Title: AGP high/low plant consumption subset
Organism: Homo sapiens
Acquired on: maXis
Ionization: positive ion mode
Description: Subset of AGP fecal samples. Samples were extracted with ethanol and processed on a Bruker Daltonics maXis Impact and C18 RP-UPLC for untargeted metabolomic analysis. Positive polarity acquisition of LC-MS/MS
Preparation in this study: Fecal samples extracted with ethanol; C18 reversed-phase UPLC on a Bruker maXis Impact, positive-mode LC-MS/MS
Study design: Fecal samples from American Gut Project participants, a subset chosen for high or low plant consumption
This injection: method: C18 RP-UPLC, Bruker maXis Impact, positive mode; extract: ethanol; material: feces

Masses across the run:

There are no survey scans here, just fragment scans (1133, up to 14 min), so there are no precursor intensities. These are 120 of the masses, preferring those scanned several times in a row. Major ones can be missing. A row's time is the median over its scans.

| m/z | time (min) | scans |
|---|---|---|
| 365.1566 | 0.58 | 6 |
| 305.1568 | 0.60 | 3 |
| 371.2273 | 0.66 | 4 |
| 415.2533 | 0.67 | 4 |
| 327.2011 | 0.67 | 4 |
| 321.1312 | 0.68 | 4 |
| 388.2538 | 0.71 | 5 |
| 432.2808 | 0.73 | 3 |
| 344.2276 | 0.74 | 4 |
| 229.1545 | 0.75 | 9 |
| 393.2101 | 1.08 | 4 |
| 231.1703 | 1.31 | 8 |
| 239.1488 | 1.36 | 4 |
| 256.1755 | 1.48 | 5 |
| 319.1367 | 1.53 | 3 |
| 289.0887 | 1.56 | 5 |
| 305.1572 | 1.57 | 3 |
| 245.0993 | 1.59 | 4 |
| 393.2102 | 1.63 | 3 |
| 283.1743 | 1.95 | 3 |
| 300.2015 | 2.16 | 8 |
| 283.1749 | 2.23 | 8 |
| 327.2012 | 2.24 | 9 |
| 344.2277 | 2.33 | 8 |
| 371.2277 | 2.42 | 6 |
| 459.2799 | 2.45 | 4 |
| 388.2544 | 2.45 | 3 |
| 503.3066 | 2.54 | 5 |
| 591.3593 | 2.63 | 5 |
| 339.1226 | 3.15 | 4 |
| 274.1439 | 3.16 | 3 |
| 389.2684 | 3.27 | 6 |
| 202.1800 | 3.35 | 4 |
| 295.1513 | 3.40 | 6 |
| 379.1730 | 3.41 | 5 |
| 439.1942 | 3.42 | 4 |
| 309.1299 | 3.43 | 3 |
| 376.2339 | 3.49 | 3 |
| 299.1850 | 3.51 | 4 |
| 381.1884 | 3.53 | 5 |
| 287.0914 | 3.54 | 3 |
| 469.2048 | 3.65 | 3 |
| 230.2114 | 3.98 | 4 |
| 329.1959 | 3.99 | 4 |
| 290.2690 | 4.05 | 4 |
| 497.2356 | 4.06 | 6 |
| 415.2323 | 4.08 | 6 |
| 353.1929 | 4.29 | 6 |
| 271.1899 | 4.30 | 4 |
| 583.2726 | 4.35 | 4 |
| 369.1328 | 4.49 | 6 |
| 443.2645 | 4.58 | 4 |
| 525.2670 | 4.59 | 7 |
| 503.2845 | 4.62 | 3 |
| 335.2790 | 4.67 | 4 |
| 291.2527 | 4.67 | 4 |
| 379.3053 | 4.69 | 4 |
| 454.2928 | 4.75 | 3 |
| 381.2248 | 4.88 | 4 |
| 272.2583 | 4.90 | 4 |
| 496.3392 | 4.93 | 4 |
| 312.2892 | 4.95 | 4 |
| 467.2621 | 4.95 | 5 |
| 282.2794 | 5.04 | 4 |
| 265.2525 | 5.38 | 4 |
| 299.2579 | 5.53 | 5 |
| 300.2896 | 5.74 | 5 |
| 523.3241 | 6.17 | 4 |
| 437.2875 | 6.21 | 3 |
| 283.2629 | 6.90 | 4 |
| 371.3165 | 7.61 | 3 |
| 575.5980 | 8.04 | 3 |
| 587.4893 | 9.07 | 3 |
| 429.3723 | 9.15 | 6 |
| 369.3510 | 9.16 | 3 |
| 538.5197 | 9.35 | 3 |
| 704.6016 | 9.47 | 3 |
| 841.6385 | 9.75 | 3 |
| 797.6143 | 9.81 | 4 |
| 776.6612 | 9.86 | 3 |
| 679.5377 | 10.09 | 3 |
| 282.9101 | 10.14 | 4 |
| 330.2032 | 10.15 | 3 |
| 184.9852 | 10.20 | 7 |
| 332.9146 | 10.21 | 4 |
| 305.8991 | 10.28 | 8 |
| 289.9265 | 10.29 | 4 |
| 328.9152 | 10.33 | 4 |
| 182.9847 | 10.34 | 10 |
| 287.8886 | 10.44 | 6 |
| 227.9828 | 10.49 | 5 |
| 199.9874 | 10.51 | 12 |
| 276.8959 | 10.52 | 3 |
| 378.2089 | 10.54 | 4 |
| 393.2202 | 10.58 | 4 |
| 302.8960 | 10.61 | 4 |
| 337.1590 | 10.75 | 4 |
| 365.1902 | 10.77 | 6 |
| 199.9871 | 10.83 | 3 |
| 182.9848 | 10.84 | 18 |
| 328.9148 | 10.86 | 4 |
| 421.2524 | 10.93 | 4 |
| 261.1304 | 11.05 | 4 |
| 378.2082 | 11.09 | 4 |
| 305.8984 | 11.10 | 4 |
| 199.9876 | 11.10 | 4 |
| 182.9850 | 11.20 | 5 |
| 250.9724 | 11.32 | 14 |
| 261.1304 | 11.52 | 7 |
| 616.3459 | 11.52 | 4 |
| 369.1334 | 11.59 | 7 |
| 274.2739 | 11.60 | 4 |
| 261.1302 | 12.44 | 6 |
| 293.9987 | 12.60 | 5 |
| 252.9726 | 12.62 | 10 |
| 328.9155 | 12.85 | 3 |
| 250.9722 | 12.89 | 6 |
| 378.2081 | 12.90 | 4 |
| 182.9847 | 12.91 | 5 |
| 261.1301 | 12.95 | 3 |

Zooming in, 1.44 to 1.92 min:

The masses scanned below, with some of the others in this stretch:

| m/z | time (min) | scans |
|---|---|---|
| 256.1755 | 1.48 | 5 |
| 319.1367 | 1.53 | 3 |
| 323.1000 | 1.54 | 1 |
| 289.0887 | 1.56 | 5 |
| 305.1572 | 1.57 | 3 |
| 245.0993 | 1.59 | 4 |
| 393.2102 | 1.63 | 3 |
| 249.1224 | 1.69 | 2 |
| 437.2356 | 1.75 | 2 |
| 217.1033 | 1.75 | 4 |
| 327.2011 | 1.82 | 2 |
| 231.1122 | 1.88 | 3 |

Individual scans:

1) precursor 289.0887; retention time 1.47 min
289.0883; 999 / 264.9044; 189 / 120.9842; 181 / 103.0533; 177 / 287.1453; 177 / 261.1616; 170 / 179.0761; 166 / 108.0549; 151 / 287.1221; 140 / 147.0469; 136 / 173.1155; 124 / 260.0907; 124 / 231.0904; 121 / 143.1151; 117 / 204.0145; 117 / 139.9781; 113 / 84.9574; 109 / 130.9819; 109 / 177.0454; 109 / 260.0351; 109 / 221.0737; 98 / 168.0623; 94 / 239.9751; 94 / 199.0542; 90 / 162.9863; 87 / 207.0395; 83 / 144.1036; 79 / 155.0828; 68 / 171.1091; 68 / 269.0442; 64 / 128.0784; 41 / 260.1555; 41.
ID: Fragments with one fitting formula: 108.0549 C5H6N3+, 103.0533 C8H7+. No confident formula. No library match.

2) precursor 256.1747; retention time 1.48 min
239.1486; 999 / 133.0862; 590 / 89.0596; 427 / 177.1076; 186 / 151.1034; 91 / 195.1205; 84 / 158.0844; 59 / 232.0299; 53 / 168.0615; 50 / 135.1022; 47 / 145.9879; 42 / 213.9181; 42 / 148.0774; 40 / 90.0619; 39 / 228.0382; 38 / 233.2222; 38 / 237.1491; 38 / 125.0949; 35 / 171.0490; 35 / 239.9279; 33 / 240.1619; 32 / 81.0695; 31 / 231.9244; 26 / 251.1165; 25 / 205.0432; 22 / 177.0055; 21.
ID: Ion formula probably C10H26NO6+. Another ion of the same compound would help confirm this.
Fragment ions:
  239.1486 C10H23O6+ (loss of NH3)
  133.0862 C6H13O3+
  89.0596 C4H9O2+

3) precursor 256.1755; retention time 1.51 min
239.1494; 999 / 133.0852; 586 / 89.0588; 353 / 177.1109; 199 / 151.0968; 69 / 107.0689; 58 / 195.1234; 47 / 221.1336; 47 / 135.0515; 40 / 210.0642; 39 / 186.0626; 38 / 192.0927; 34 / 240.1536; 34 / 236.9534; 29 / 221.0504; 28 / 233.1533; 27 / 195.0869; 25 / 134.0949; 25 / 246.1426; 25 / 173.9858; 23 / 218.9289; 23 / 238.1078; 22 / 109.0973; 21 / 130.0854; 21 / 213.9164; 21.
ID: Ion formula probably C10H26NO6+. Another ion of the same compound would help confirm this.
Fragment ions:
  177.1109 C8H17O4+
  151.0968 C6H15O4+
  133.0852 C6H13O3+
  107.0689 C4H11O3+
  89.0588 C4H9O2+

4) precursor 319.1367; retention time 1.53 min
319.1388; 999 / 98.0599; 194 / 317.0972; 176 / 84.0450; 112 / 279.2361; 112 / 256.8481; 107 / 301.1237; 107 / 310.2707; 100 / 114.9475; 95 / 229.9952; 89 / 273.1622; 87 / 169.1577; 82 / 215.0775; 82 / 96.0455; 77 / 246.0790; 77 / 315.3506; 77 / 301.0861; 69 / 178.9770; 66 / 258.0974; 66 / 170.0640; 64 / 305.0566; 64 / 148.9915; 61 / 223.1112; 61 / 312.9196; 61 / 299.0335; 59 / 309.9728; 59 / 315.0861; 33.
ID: Fragments with one fitting formula: 98.0599 C5H8NO+. No confident formula. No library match.

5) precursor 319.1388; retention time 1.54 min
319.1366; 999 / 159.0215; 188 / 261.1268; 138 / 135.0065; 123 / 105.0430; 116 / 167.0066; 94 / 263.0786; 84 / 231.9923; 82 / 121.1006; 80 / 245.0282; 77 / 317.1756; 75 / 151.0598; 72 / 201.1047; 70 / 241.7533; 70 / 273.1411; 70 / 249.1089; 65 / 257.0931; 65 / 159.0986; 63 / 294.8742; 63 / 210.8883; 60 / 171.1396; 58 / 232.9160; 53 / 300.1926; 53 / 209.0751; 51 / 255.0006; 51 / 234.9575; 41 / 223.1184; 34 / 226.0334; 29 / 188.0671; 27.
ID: Fragments with one fitting formula: 151.0598 C5H11O5+, 121.1006 C9H13+. No confident formula. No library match.

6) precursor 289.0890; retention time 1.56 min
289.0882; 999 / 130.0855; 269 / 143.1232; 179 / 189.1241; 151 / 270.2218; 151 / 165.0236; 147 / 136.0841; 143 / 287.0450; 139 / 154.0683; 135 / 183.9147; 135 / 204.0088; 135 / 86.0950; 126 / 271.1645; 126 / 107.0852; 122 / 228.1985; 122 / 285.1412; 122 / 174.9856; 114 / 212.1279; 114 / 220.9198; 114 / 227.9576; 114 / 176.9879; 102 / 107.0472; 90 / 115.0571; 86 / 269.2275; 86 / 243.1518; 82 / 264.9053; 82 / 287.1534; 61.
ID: Fragments with one fitting formula: 130.0855 C6H12NO2+, 107.0852 C8H11+. No confident formula. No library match.

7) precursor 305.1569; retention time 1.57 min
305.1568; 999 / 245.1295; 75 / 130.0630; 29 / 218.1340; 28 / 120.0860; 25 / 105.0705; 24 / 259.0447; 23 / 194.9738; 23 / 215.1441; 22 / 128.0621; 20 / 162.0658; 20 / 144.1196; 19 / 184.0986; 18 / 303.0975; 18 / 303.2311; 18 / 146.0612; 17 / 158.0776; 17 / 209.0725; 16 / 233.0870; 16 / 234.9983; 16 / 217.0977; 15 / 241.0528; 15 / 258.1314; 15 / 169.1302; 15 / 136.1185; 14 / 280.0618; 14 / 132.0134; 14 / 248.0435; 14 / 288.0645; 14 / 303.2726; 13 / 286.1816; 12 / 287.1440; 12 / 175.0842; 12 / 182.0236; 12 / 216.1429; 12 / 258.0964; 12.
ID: Ion formula probably C12H26NaO7+. Another ion of the same compound would help confirm this.

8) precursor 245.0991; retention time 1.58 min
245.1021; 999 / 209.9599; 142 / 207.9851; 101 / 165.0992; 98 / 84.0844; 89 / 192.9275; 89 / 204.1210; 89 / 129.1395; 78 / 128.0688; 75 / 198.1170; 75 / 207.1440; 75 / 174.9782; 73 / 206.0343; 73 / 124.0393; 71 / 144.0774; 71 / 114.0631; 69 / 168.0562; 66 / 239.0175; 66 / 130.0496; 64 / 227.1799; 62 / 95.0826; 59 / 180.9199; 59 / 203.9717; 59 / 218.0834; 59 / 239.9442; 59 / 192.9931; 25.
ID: Fragments with one fitting formula: 124.0393 C6H6NO2+. No confident formula. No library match.

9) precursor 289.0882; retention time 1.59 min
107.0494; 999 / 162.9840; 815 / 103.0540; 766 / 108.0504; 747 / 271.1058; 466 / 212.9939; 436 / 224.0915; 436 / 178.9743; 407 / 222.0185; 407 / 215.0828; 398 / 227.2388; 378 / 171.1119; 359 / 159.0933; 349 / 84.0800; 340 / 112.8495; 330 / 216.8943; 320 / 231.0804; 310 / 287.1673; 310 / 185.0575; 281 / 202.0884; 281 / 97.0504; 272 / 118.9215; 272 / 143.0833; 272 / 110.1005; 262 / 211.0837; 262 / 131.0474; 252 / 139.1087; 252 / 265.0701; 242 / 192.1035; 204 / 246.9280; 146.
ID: Fragments with one fitting formula: 103.0540 C8H7+, 97.0504 C3H5N4+, 84.0800 C5H10N+. Commonly read as 84.0800 (lysine or pipecolate immonium), though other structures fit. No confident formula. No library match.

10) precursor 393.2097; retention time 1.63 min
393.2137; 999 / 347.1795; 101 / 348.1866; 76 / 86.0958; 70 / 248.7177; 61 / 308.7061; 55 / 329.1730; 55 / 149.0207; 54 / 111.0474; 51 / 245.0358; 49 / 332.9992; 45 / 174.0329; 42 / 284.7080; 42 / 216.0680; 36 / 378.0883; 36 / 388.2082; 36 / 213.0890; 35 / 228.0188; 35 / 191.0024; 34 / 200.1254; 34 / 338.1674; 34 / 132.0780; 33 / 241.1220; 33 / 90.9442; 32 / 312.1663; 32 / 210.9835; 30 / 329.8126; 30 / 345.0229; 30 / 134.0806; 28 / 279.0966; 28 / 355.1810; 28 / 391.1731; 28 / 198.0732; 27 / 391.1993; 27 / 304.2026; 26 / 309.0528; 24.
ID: Mass differences fit CH3NO to 348.1866. Fragments with one fitting formula: 134.0806 C5H12NO3+, 86.0958 C5H12N+. Commonly read as 86.0958 (leucine or isoleucine immonium), though other structures fit. No confident formula. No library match.

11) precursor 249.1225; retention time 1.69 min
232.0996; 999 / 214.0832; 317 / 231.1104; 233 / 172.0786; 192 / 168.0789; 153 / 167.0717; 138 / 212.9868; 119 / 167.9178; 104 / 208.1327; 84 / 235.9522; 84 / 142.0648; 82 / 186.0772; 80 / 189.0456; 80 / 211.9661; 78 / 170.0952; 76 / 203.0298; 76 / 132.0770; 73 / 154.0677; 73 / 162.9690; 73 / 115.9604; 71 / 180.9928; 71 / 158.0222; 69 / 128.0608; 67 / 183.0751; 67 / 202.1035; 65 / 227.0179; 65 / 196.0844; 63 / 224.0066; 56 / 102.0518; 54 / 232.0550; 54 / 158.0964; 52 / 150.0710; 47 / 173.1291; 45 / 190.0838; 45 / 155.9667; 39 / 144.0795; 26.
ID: Mass differences fit H2O to 231.1104. Fragments with one fitting formula: 170.0952 C12H12N+, 158.0964 C11H12N+, 142.0648 C10H8N+. No confident formula. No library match.

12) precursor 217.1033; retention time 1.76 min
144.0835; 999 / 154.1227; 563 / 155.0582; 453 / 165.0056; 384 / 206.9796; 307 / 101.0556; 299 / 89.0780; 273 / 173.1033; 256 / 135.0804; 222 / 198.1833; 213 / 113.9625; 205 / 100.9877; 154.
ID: No confident formula. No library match.

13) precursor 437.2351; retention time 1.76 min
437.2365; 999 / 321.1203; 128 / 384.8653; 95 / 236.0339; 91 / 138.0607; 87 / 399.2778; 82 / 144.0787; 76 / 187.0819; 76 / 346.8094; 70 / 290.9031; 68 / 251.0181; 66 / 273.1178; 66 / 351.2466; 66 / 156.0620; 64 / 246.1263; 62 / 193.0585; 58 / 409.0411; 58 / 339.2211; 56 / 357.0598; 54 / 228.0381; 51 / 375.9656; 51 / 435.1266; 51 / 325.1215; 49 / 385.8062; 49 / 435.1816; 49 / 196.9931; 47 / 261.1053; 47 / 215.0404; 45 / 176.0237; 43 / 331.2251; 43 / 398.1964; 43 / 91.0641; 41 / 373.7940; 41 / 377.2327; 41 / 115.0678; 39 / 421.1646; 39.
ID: Ion formula probably C18H38NaO10+. Another ion of the same compound would help confirm this.

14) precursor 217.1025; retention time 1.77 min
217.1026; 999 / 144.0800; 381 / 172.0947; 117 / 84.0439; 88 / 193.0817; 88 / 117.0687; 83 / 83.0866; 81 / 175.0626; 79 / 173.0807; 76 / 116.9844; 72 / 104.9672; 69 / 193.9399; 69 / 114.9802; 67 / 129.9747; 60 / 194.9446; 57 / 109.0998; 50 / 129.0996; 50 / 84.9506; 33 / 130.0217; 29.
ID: No confident formula. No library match.

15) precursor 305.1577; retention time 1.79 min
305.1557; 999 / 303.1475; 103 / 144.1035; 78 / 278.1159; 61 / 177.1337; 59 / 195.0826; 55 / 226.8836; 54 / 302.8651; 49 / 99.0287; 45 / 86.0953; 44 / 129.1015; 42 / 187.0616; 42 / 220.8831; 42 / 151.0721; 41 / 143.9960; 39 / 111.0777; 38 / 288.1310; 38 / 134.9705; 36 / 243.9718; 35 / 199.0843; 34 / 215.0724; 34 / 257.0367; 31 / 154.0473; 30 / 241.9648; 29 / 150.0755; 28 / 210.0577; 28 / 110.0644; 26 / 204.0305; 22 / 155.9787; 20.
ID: Mass differences fit NH3 to 288.1310. Fragments with one fitting formula: 129.1015 C6H13N2O+. No confident formula. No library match.

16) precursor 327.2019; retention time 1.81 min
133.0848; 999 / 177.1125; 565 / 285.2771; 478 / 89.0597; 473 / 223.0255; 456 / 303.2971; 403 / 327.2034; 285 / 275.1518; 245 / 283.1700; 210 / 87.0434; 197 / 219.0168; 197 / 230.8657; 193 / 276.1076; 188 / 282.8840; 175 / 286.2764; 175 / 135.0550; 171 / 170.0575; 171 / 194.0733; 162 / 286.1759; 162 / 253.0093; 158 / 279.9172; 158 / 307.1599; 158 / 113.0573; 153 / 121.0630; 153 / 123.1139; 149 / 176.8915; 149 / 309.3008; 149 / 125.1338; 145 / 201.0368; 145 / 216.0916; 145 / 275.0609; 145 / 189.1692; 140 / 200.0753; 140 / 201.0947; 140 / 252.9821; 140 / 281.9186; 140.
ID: Ion formula probably C14H31O8+. A better scan would help confirm this. Some main peaks are unassigned, so the spectrum may be mixed.

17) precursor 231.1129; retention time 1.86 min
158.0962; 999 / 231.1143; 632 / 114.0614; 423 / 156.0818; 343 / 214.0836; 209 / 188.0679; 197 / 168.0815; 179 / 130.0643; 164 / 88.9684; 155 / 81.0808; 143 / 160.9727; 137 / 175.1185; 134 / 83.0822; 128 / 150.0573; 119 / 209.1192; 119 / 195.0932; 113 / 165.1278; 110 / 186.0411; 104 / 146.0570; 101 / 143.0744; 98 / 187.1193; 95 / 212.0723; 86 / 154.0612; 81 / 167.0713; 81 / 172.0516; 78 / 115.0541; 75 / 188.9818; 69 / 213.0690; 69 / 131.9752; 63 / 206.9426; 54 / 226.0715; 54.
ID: Fragments with one fitting formula: 158.0962 C11H12N+, 130.0643 C9H8N+, 115.0541 C9H7+. Commonly read as 130.0643 (indole methylene), though other structures fit. No confident formula. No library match.

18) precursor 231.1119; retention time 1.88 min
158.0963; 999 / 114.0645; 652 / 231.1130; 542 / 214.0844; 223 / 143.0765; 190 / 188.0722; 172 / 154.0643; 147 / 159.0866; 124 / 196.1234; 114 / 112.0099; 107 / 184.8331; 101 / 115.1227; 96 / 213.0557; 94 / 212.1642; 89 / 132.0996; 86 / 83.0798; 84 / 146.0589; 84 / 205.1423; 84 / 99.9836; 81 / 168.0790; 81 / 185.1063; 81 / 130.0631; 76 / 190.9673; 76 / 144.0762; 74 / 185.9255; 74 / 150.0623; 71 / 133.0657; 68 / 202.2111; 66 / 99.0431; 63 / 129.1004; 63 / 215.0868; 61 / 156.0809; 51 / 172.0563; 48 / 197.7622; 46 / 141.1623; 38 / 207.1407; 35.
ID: Composition C13H15N2O2+; not identified further.

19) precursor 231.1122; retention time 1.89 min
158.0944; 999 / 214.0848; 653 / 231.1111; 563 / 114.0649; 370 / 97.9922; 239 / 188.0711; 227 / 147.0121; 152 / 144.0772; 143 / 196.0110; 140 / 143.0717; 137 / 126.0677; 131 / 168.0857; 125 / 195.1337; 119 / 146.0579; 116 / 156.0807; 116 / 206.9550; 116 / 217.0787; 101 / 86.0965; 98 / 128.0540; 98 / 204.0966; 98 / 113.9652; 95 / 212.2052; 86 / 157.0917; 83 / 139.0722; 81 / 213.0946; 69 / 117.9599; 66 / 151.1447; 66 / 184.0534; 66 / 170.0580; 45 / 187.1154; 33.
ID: C13H15N2O2+; most likely C13H14N2O2 as [M+H]+. No structure assigned. Some main peaks are unassigned, so the spectrum may be mixed.

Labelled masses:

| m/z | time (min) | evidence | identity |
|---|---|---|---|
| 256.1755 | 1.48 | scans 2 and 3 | tentatively C10H26NO6+ |
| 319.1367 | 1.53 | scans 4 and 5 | unknown |
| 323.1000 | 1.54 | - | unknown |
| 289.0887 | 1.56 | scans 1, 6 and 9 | unknown |
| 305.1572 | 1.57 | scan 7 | tentatively C12H26NaO7+ |
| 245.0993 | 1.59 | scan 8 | unknown |
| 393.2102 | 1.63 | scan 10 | unknown |
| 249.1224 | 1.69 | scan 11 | unknown |
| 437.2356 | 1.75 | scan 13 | tentatively C18H38NaO10+ |
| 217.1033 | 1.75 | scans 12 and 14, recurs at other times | unknown (perhaps background, or a peak's tail) |
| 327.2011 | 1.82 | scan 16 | tentatively C14H31O8+ (the spectrum may be mixed), in a PEG-type series, so probably a contaminant |
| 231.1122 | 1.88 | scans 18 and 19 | probably C13H14N2O2 [M+H]+ (the spectrum may be mixed) |